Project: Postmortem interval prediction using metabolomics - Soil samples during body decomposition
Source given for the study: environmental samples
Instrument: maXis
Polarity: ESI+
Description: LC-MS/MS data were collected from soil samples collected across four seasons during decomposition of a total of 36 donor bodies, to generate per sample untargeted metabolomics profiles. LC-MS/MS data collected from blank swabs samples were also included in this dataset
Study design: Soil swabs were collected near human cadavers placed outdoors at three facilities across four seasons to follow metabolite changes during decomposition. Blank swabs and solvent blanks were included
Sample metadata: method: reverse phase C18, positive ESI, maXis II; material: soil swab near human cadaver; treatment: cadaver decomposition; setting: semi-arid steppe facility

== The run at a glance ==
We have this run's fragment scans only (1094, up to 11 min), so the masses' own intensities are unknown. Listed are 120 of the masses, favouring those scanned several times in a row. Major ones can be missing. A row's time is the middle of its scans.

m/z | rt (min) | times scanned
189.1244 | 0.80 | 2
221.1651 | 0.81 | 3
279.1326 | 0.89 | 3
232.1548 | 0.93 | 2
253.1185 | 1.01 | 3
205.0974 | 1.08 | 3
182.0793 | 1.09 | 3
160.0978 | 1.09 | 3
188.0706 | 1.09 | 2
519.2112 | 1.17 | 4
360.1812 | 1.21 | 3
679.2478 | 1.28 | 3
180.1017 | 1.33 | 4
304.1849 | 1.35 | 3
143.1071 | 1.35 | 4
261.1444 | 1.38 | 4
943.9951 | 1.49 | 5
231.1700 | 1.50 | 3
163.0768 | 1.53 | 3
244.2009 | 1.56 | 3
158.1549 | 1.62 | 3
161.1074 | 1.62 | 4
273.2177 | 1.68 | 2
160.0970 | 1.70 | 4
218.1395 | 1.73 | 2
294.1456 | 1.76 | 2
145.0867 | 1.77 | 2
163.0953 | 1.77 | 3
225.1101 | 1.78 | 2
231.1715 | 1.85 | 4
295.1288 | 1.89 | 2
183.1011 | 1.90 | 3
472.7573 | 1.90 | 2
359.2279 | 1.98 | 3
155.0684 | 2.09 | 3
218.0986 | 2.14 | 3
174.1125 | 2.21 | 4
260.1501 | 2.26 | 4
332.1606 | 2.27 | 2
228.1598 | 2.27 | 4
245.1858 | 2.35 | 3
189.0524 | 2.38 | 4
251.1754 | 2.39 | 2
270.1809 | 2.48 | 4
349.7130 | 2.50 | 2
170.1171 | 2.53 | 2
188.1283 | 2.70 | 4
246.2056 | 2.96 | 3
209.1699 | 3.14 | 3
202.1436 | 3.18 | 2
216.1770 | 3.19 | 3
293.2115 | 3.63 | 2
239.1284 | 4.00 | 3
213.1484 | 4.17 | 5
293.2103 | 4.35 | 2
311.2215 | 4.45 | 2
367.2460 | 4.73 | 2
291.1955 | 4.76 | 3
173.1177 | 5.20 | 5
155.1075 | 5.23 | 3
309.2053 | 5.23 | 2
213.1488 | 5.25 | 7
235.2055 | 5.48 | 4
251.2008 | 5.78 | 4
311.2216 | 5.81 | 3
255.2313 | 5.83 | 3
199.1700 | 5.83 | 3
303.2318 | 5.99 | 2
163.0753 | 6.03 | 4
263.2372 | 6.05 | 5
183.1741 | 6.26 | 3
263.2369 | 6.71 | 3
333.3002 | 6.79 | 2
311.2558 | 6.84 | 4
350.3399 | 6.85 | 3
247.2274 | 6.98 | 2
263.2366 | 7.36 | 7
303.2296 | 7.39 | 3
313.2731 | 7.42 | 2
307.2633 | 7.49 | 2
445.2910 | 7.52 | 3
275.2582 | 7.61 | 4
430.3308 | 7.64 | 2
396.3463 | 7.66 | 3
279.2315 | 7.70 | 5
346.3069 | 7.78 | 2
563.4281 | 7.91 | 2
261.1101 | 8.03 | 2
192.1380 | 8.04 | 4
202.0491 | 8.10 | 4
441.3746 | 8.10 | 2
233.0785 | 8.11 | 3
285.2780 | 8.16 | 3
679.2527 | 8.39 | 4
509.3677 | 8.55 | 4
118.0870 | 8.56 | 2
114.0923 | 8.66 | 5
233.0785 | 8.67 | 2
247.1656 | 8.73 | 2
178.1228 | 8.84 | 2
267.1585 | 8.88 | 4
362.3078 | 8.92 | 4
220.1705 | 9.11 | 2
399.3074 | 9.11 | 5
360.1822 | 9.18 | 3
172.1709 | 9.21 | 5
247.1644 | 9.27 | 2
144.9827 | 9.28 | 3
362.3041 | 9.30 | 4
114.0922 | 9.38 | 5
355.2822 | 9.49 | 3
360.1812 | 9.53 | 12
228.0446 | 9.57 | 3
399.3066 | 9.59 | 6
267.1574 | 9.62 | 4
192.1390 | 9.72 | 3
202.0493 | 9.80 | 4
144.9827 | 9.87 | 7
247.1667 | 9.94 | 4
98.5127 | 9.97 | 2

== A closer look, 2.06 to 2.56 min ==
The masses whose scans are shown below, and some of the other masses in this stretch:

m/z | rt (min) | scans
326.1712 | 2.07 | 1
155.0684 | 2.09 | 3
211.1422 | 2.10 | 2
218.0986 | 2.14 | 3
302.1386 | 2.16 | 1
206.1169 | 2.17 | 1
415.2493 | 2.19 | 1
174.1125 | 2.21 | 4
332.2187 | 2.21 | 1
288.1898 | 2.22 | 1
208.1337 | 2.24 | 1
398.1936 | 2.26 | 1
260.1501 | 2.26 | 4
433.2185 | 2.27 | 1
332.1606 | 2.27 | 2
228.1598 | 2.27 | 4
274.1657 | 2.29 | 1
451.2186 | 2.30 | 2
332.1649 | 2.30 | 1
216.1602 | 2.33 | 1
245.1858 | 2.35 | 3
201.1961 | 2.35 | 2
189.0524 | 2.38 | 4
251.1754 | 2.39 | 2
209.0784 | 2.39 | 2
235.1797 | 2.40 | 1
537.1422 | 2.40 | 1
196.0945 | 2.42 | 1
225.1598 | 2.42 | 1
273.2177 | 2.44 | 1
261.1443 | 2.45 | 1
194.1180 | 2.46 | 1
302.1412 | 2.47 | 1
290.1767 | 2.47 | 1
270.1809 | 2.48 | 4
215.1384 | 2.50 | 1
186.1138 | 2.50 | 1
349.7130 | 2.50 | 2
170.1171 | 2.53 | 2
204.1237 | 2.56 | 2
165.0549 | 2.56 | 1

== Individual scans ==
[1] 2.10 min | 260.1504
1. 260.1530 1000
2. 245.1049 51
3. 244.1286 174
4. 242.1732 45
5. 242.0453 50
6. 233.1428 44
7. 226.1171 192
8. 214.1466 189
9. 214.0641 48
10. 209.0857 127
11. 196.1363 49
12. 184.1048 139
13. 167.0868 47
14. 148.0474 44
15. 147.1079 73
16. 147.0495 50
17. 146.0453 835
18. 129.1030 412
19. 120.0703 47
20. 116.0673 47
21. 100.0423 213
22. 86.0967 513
Precursor loses CH2O2 to 214.1466. Small ions: 86.0967 C5H12N+. No confident formula. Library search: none.

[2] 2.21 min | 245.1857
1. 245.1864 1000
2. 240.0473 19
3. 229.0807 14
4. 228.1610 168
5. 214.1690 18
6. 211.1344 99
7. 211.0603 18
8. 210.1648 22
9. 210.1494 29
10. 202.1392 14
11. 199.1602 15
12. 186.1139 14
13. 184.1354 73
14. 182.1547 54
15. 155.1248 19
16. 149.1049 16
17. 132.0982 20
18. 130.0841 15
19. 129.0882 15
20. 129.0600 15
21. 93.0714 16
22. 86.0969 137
Best ion formula, uncertain: C12H25N2O3+.
Annotated peaks:
m/z 86.0969 C5H12N+ (C7H13NO3 lost)
m/z 93.0714 C7H9+
m/z 182.1547 C11H20NO+ (CH5NO2 lost)
m/z 186.1139 C9H16NO3+ (C3H9N lost)
m/z 210.1494 C12H20NO2+ (H2O + NH3 lost)
m/z 228.1610 C12H22NO3+ (NH3 lost)
m/z 245.1864 precursor

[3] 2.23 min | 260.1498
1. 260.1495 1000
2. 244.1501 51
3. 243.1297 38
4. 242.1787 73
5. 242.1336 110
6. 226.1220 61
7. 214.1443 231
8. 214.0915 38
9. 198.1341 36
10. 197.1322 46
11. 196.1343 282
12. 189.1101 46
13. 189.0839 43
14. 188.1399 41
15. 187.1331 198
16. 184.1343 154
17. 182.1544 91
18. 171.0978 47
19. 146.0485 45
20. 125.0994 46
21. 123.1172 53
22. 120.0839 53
Best ion formula, uncertain: C12H22NO5+.
Annotated peaks:
m/z 123.1172 C9H15+ (C3H7NO5 lost)
m/z 182.1544 C11H20NO+ (CH2O4 lost)
m/z 184.1343 C10H18NO2+ (C2H4O3 lost)
m/z 187.1331 C10H19O3+ (C2H3NO2 lost)
m/z 189.1101 C9H17O4+ (C3H5NO lost)
m/z 196.1343 C11H18NO2+ (CH2O2 + H2O lost)
m/z 214.1443 C11H20NO3+ (CH2O2 lost)
m/z 260.1495 precursor

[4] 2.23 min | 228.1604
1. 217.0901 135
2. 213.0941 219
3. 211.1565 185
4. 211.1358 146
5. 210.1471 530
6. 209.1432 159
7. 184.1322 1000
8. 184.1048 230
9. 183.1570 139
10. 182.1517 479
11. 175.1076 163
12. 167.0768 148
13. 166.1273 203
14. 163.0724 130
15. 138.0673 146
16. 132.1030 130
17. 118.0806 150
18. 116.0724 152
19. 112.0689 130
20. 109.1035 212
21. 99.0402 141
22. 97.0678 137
Precursor loses NH3 to 211.1358. Small ions: 116.0724 C5H10NO2+. No confident formula. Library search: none.

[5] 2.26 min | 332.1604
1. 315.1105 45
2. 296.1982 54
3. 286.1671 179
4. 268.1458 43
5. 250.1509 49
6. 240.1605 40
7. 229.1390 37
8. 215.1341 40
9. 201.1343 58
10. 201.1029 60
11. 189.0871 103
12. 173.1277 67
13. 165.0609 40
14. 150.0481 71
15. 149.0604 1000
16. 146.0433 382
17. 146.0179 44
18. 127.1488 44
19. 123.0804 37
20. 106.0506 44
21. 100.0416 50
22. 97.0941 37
Best ion formula, uncertain: C16H27ClNO4+. This spectrum alone may not be enough to confirm it.
Annotated peaks:
m/z 127.1488 C9H19+
m/z 149.0604 C9H9O2+
m/z 201.1029 C11H18ClO+ (C5H9NO3 lost)
m/z 268.1458 C15H23ClNO+ (CH2O2 + H2O lost)

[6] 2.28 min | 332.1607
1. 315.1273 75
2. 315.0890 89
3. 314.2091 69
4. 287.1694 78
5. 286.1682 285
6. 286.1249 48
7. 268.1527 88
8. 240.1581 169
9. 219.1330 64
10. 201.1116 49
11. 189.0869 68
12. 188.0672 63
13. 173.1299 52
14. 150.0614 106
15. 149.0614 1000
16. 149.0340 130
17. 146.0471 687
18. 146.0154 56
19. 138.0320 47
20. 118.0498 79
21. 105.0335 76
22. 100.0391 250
Formula candidates: C17H22N3O4+, score 0.09. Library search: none.

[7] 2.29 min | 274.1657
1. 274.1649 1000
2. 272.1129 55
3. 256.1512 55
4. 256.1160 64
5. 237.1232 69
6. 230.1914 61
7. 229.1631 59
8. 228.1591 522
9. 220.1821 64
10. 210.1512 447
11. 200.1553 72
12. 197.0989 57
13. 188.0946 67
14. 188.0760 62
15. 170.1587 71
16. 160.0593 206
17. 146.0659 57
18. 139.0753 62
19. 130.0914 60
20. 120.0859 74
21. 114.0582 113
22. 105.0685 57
Best ion formula, uncertain: C13H24NO5+.
Annotated peaks:
m/z 105.0685 C8H9+
m/z 139.0753 C8H11O2+ (C5H13NO3 lost)
m/z 160.0593 C6H10NO4+ (C7H14O lost)
m/z 210.1512 C12H20NO2+ (CH2O2 + H2O lost)
m/z 228.1591 C12H22NO3+ (CH2O2 lost)
m/z 256.1512 C13H22NO4+ (H2O lost)
m/z 274.1649 precursor

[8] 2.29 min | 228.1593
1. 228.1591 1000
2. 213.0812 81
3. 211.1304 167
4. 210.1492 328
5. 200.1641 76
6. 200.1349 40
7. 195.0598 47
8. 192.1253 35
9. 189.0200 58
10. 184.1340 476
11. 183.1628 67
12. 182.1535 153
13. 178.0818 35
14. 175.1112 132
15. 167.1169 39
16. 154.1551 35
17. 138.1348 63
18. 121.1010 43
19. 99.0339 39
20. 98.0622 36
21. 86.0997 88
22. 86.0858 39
Ion C12H22NO3+, likely [M+H]+ of C12H21NO3; structure open.
Annotated peaks:
m/z 121.1010 C9H13+ (C3H9NO3 lost)
m/z 175.1112 C12H15O+ (2 H2O + NH3 lost)
m/z 182.1535 C11H20NO+ (CH2O2 lost)
m/z 184.1340 C10H18NO2+ (C2H4O lost)
m/z 200.1641 C11H22NO2+ (CO lost)
m/z 210.1492 C12H20NO2+ (H2O lost)
m/z 211.1304 C12H19O3+ (NH3 lost)
m/z 228.1591 precursor

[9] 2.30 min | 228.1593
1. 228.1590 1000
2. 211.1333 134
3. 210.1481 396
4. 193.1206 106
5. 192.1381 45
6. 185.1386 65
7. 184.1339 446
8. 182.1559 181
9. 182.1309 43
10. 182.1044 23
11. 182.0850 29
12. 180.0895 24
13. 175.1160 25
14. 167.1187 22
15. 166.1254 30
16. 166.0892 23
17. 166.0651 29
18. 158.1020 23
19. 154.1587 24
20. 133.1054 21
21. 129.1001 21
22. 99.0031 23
Ion formula C12H22NO3+; adduct and structure open.
Annotated peaks:
m/z 154.1587 C10H20N+ (C2H2O3 lost)
m/z 182.1559 C11H20NO+ (CH2O2 lost)
m/z 184.1339 C10H18NO2+ (C2H4O lost)
m/z 192.1381 C12H18NO+ (2 H2O lost)
m/z 193.1206 C12H17O2+ (H2O + NH3 lost)
m/z 210.1481 C12H20NO2+ (H2O lost)
m/z 211.1333 C12H19O3+ (NH3 lost)
m/z 228.1590 precursor

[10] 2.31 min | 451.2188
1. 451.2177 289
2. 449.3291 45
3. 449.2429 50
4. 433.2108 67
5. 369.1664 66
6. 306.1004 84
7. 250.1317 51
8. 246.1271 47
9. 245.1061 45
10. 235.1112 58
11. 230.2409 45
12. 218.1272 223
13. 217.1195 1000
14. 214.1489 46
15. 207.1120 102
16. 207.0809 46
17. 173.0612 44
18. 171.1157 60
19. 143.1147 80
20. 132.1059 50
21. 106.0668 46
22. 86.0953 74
Small ions: 86.0953 C5H12N+. No confident formula. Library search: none.

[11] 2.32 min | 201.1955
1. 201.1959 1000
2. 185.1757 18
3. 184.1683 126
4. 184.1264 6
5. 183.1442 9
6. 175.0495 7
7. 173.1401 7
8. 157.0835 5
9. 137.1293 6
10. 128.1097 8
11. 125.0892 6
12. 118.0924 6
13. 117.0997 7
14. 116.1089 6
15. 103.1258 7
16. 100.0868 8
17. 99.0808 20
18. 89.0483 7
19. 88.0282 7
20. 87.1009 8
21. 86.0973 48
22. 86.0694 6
Ion C11H25N2O+, likely [M+H]+ of C11H24N2O; structure open.
Ranked candidates for C11H24N2O [M+H]+:
N-(5-aminopentyl)-3-methylpentanamide, CCC(C)CC(=O)NCCCCCN, p=16%
N-(5-aminopentyl)-2,3-dimethylbutanamide, CC(C)C(C)C(=O)NCCCCCN, p=6%
none of these, p=78%
Annotated peaks:
m/z 86.0973 C5H12N+ (C6H13NO lost)
m/z 99.0808 C6H11O+ (C5H14N2 lost)
m/z 184.1683 C11H22NO+ (NH3 lost)
m/z 201.1959 precursor

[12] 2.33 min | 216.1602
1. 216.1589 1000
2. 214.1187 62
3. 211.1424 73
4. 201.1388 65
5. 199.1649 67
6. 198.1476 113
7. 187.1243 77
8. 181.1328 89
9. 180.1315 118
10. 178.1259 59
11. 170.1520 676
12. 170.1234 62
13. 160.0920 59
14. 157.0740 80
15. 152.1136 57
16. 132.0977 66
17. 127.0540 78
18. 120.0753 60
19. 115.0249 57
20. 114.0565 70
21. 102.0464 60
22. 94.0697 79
Ion C11H22NO3+, likely [M+H]+ of C11H21NO3; structure open.
Annotated peaks:
m/z 114.0565 C5H8NO2+ (C6H14O lost)
m/z 170.1520 C10H20NO+ (CH2O2 lost)
m/z 198.1476 C11H20NO2+ (H2O lost)
m/z 216.1589 precursor

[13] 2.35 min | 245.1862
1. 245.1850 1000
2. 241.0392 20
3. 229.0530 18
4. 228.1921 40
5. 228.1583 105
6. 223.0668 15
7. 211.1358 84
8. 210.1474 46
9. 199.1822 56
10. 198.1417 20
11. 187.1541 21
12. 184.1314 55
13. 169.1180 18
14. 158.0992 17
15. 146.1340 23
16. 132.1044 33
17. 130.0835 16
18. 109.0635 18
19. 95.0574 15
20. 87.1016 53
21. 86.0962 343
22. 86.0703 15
Elutes with scan 8, and together they fit one molecule, C12H21NO3, as [M+H]+ there and [M+NH4]+ here. That would make the ion C12H25N2O3+.
Ranked candidates for C12H24N2O3 [M+H]+:
Leucylleucine, CC(C)CC(N)C(=O)NC(CC(C)C)C(=O)O, p=9%
H-Leu-Ile-OH, CCC(C)C(NC(=O)C(N)CC(C)C)C(=O)O, p=5%
none of these, p=86%
Annotated peaks:
m/z 86.0962 C5H12N+ (C7H13NO3 lost)
m/z 109.0635 C7H9O+
m/z 184.1314 C10H18NO2+ (C2H7NO lost)
m/z 199.1822 C11H23N2O+ (CH2O2 lost)
m/z 210.1474 C12H20NO2+ (H2O + NH3 lost)
m/z 228.1583 C12H22NO3+ (NH3 lost)
m/z 245.1850 precursor

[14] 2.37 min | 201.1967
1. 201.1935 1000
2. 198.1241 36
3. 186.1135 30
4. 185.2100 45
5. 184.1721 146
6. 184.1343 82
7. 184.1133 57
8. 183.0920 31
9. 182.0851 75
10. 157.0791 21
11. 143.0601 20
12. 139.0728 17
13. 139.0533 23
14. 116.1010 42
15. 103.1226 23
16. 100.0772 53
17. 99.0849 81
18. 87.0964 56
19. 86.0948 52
Ion formula C11H25N2O+; adduct and structure open. A better scan would help confirm this.

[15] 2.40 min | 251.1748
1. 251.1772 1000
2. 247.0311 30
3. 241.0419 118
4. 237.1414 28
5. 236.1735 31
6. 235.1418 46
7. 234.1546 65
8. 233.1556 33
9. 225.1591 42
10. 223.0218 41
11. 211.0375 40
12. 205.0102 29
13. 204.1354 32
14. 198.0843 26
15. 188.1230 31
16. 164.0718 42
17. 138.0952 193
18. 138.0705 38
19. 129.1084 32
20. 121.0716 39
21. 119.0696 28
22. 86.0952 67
Small ions: 86.0952 C5H12N+. No confident formula. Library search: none.

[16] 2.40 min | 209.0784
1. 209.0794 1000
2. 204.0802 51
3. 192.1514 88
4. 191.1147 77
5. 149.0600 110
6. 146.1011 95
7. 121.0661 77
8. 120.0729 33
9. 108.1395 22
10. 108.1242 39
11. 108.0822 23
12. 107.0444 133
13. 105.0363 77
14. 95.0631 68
Best ion formula, uncertain: C11H13O4+. A better scan would help confirm this.

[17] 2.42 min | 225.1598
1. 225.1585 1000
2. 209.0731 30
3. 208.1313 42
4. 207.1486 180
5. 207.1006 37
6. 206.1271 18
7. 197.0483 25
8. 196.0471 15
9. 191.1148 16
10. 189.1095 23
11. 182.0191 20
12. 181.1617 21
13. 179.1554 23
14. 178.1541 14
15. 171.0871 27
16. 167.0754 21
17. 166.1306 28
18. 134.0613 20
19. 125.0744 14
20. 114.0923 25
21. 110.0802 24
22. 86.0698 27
Precursor loses H2O to 207.1486, CH2O2 to 179.1554. Formula candidates: C12H21N2O2+, score 0.84. Top candidate: [M+H]+ of C12H20N2O2. If C12H21N2O2+: fragment formulas: 208.1313 C12H18NO2+, 207.1486 C12H19N2O+, 179.1554 C11H19N2+, 114.0923 C6H12NO+. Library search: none.

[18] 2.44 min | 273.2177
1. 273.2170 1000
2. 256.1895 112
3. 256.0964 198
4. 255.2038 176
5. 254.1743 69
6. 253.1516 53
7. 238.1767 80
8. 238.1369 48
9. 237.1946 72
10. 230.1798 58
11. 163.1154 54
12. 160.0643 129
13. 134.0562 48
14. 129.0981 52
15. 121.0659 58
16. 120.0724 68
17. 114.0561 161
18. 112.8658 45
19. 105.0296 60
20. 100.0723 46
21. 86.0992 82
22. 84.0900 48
Small ions: 114.0561 C5H8NO2+. No confident formula. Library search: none.

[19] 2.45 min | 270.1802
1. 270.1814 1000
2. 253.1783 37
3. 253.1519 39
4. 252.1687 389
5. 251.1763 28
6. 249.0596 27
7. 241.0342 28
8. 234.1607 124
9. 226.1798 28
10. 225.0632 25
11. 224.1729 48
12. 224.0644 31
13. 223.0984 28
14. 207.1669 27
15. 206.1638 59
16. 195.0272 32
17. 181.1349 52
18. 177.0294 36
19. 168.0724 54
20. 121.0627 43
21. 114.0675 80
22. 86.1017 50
Best ion formula, uncertain: C13H24N3O3+.
Annotated peaks:
m/z 181.1349 C10H17N2O+ (C3H7NO2 lost)
m/z 206.1638 C12H20N3+ (CH2O2 + H2O lost)
m/z 234.1607 C13H20N3O+ (2 H2O lost)
m/z 252.1687 C13H22N3O2+ (H2O lost)
m/z 253.1519 C13H21N2O3+ (NH3 lost)
m/z 270.1814 precursor

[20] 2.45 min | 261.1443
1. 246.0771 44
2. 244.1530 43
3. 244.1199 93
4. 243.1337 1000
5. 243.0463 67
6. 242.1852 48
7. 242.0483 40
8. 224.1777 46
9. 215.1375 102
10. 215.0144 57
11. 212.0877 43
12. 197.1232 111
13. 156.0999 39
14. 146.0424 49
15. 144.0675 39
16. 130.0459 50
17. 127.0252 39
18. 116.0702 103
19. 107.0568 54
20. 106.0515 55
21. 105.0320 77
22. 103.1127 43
Precursor loses H2O to 243.1337, CH2O2 to 215.1375. Formula candidates: C11H21N2O5+, score 0.92. Top candidate: [M+H]+ of C11H20N2O5. If C11H21N2O5+: fragment formulas: 244.1199 C11H18NO5+, 243.1337 C11H19N2O4+, 215.1375 C10H19N2O3+, 116.0702 C5H10NO2+, 106.0515 C3H8NO3+, 105.0320 C7H5O+, 103.1127 C6H15O+. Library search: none.

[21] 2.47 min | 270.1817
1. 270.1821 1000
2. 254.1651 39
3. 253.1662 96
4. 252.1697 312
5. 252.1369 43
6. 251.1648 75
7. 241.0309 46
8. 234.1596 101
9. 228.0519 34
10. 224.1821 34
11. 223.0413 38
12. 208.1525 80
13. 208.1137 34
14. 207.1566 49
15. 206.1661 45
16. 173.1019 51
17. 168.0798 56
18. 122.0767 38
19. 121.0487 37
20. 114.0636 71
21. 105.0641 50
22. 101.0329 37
Precursor loses H2O to 252.1697, 2 H2O to 234.1596, CH2O2 + H2O to 206.1661. Small ions: 105.0641 C3H9N2O2+, 101.0329 C3H5N2O2+. No confident formula. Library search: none.

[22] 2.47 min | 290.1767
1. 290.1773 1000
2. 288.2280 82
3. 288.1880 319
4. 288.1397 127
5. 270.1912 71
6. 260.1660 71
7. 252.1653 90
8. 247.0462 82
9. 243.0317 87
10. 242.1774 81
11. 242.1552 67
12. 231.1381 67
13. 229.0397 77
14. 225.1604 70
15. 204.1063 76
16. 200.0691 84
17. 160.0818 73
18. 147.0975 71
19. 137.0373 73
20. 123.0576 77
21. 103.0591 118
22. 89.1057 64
Precursor loses CH2O to 260.1660. Small ions: 89.1057 C4H13N2+. No confident formula. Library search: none.

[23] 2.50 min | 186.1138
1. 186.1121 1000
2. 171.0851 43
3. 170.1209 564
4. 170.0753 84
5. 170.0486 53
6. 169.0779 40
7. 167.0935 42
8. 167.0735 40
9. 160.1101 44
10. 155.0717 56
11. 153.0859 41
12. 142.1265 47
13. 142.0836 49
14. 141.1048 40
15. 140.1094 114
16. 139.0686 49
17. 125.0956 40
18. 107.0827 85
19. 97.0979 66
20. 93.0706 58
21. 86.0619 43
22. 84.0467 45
Best ion formula, uncertain: C9H16NO3+. Another ion of the same compound would help confirm this.

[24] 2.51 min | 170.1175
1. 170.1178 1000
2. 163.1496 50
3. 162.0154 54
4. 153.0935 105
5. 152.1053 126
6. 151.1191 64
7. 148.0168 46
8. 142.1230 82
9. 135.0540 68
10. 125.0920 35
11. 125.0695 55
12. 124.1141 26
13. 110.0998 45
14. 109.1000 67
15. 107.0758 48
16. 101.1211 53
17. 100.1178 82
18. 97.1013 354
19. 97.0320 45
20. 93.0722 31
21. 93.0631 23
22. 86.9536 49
Ion C9H16NO2+, likely [M+H]+ of C9H15NO2; structure open.

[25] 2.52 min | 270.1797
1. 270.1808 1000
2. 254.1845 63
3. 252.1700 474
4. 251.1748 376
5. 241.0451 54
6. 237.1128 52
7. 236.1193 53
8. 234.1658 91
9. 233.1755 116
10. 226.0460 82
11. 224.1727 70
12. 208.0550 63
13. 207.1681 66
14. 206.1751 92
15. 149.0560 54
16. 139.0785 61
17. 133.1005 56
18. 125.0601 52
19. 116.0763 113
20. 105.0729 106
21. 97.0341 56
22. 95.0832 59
Precursor loses H2O to 252.1700, CH2O2 to 224.1727. No confident formula. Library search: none.

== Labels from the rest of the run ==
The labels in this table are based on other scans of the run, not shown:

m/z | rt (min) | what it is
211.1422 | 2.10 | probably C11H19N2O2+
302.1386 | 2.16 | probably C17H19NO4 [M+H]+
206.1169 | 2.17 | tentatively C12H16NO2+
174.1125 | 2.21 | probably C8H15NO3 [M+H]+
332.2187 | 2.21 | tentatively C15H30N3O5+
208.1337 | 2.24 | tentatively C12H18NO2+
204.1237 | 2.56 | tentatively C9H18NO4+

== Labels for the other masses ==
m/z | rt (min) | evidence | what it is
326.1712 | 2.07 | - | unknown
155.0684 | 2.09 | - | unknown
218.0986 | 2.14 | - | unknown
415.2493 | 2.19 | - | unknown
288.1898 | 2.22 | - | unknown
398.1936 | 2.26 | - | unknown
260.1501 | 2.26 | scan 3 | tentatively C12H22NO5+
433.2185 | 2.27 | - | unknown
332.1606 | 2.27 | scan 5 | tentatively C16H27ClNO4+
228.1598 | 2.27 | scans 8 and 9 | probably C12H21NO3 [M+H]+
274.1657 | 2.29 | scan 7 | tentatively C13H24NO5+
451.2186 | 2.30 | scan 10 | unknown
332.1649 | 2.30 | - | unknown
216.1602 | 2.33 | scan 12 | probably C11H21NO3 [M+H]+
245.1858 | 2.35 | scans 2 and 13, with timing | probably [M+NH4]+ of the molecule that gives 228.1598 (C12H21NO3)
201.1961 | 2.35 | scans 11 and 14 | probably C11H24N2O [M+H]+
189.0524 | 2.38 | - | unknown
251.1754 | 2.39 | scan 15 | unknown
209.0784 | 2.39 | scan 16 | tentatively C11H13O4+
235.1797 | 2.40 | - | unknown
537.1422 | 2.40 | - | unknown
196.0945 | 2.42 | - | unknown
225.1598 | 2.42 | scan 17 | unknown
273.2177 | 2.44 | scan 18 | unknown
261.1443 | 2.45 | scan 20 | unknown
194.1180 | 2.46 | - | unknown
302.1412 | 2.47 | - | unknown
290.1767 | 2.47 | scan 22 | unknown
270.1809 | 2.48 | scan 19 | tentatively C13H24N3O3+
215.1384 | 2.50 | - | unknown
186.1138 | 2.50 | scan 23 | tentatively C9H16NO3+
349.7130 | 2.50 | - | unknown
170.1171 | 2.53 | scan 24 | probably C9H15NO2 [M+H]+
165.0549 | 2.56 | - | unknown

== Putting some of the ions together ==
- At 2.27 min, 2 masses probably come from one molecule, C12H21NO3: 228.1598 [M+H]+ and 245.1858 [M+NH4]+.